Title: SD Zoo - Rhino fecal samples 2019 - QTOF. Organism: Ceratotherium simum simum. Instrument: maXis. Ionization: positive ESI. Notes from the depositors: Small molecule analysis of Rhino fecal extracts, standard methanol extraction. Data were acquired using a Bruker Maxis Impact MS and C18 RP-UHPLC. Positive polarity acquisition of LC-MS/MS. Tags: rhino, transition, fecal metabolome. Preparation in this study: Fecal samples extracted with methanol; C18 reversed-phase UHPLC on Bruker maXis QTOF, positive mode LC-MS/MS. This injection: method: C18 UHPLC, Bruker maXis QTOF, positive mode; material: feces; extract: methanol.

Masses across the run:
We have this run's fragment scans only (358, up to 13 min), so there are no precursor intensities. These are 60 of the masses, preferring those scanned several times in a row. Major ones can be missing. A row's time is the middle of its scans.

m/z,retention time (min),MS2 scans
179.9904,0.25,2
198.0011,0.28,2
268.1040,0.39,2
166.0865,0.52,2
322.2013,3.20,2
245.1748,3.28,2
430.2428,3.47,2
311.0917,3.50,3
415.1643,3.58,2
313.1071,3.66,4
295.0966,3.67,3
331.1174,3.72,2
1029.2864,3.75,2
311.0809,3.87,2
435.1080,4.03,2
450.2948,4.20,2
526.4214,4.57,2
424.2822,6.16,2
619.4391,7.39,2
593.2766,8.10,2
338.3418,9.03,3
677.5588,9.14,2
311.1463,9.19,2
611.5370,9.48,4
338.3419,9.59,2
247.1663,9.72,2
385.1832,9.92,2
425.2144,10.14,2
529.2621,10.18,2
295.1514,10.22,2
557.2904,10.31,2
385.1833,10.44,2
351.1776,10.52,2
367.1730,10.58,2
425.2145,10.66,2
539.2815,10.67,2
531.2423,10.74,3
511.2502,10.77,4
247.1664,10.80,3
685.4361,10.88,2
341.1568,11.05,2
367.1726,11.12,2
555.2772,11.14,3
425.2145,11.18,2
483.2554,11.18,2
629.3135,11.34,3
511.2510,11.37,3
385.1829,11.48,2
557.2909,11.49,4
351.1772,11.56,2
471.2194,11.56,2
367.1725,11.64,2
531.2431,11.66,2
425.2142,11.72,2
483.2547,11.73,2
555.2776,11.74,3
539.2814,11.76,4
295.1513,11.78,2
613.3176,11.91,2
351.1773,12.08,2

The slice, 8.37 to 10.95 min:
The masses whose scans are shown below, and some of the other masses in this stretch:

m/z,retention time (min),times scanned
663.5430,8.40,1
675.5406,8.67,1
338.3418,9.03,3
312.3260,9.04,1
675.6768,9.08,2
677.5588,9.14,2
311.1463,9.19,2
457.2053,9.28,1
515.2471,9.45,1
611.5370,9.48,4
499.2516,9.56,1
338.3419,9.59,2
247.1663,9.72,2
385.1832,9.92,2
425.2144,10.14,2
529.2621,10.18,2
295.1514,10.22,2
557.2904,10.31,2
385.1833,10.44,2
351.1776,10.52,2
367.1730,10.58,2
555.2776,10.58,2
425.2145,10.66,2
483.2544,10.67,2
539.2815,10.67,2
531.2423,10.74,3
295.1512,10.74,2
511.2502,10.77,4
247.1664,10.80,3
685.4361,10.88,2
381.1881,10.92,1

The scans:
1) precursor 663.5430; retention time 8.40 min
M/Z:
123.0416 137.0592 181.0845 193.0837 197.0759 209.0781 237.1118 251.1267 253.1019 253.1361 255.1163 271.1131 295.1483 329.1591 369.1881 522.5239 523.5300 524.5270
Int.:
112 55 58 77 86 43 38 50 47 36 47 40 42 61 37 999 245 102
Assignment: Likely the lipid PE-Cer 34:0;O2 (C36H75N2O6P, [M+H]+).
Annotated peaks:
522.5239: C34H68NO2+

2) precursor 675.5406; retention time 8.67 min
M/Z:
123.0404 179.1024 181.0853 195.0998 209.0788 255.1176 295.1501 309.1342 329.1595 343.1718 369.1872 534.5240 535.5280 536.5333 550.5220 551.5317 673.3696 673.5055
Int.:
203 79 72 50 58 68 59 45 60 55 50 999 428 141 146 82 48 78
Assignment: Likely the lipid PE-Cer 35:1;O2 (C37H75N2O6P, [M+H]+).
Annotated peaks:
534.5240: C35H68NO2+
550.5220: C35H68NO3+

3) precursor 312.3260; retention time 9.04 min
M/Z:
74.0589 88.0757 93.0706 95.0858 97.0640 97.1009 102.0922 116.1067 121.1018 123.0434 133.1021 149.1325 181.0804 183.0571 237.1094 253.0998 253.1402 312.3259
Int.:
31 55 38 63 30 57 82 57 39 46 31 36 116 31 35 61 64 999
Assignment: Tentative composition C20H42NO+. This scan alone may not settle the call.

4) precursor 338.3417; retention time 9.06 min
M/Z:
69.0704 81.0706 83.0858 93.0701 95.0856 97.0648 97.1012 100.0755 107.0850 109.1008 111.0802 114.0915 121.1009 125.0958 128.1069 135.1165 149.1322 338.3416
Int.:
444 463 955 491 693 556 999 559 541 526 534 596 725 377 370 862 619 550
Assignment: Ion formula C22H44NO+; adduct and structure open.
Annotated peaks:
69.0704: C5H9+
81.0706: C6H9+
83.0858: C6H11+
93.0701: C7H9+
95.0856: C7H11+
97.0648: C6H9O+
97.1012: C7H13+
100.0755: C5H10NO+
107.0850: C8H11+
109.1008: C8H13+
111.0802: C7H11O+
114.0915: C6H12NO+
121.1009: C9H13+
125.0958: C8H13O+
128.1069: C7H14NO+
135.1165: C10H15+
149.1322: C11H17+
338.3416: C22H44NO+ precursor

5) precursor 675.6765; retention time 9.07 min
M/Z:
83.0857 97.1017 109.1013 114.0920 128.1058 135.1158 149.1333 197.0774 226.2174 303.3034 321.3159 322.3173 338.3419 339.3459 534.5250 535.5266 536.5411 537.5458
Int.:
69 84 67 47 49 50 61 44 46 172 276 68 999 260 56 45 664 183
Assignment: Tentative composition C44H87N2O2+.
Annotated peaks:
83.0857: C6H11+
97.1017: C7H13+
109.1013: C8H13+
114.0920: C6H12NO+
128.1058: C7H14NO+
135.1158: C10H15+
149.1333: C11H17+
226.2174: C14H28NO+
303.3034: C22H39+
321.3159: C22H41O+
338.3419: C22H44NO+
534.5250: C35H68NO2+
536.5411: C35H70NO2+

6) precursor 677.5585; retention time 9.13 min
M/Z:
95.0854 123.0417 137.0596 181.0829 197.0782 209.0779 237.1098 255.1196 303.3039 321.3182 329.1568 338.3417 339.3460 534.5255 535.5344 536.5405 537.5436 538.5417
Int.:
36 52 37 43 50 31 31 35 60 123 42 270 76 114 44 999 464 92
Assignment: Lipid PE-Cer 35:0;O2 (C37H77N2O6P, [M+H]+); chains and positions are not fixed.
Annotated peaks:
303.3039: C22H39+
338.3417: C22H44NO+
534.5255: C35H68NO2+
536.5405: C35H70NO2+

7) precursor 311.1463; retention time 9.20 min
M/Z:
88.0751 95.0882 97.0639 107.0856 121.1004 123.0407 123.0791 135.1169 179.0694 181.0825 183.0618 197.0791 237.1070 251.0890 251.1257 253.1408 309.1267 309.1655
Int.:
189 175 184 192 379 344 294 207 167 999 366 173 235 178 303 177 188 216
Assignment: Tentative composition C14H24NaO6+. This scan alone may not settle the call.
Annotated peaks:
97.0639: C6H9O+
107.0856: C8H11+
121.1004: C9H13+
135.1169: C10H15+
251.0890: C11H16NaO5+ (C3H8O lost)
251.1257: C12H20NaO4+ (C2H4O2 lost)
253.1408: C12H22NaO4+ (C2H2O2 lost)

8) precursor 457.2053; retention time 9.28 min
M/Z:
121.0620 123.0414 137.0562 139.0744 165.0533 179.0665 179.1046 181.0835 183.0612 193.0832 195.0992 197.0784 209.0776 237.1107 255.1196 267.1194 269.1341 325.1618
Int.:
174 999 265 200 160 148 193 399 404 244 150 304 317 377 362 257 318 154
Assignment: Tentative composition C20H34NaO10+. This spectrum alone may not be enough to confirm it.
Annotated peaks:
139.0744: C8H11O2+
179.1046: C9H16NaO2+
267.1194: C12H20NaO5+
269.1341: C12H22NaO5+
325.1618: C15H26NaO6+

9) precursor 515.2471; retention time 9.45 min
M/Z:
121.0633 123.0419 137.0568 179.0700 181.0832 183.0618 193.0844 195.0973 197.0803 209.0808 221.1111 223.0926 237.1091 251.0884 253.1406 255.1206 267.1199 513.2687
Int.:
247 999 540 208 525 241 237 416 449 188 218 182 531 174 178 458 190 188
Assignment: Tentative composition C23H40NaO11+. This scan alone may not settle the call.
Annotated peaks:
251.0884: C11H16NaO5+
253.1406: C12H22NaO4+
267.1199: C12H20NaO5+

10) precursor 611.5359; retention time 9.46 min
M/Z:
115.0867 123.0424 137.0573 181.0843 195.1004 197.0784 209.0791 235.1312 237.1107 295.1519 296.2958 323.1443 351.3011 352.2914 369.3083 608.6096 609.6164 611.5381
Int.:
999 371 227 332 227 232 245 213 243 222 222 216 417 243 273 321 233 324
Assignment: [M+H]+ of C36H70N2O5; a weak lead is NAOrn 15:0/16:0, CCCCCCCCCCCCCCC(=O)OC(CCCCCCCC)CCCCCCC(=O)NC(CCCN)C(=O)O or something close to it.
Annotated peaks:
115.0867: C5H11N2O+
296.2958: C19H38NO+
351.3011: C21H39N2O2+
369.3083: C21H41N2O3+
611.5381: C36H71N2O5+ precursor

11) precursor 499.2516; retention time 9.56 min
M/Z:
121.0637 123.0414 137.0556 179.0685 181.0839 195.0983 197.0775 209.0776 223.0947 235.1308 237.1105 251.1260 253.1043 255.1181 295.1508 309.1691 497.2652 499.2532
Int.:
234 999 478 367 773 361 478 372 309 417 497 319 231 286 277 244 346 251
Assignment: Tentative formulas, best first: C23H40NaO10+ 0.10. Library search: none.

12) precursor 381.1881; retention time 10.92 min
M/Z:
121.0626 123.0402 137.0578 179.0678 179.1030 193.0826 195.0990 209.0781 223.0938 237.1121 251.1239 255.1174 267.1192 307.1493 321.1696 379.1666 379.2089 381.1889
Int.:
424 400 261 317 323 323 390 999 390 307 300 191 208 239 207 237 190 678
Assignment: C18H30NaO7+; most likely C18H30O7 as [M+Na]+. No structure assigned.
Annotated peaks:
179.1030: C9H16NaO2+
251.1239: C12H20NaO4+
267.1192: C12H20NaO5+
307.1493: C15H24NaO5+ (C3H6O2 lost)
381.1889: C18H30NaO7+ precursor

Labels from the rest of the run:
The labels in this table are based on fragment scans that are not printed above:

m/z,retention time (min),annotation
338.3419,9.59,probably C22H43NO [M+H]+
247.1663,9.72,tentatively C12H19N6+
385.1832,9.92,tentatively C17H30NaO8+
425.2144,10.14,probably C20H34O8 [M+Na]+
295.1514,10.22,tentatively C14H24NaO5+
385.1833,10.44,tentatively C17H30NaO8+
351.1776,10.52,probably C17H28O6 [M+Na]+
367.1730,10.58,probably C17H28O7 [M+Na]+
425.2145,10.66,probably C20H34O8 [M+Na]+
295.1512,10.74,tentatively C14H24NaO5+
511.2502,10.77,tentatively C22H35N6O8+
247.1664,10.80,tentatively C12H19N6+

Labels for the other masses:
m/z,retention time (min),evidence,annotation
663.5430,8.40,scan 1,"likely PE-Cer 34:0;O2, C36H75N2O6P [M+H]+"
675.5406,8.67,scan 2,"likely PE-Cer 35:1;O2, C37H75N2O6P [M+H]+"
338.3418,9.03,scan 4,C22H44NO+
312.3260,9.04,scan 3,tentatively C20H42NO+
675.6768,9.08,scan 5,tentatively C44H87N2O2+
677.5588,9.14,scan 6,"PE-Cer 35:0;O2, C37H77N2O6P [M+H]+"
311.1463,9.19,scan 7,tentatively C14H24NaO6+
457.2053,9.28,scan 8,tentatively C20H34NaO10+
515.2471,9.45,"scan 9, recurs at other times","tentatively C23H40NaO11+ (perhaps background, or a peak's tail)"
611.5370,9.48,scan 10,"tentatively NAOrn 15:0/16:0 or an isomer, C36H70N2O5 [M+H]+"
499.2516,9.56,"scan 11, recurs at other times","unassigned (perhaps background, or a peak's tail)"
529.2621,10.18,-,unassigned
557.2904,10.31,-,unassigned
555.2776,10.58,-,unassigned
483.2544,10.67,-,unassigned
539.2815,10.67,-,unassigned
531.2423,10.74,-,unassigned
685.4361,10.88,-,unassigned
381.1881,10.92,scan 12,probably C18H30O7 [M+Na]+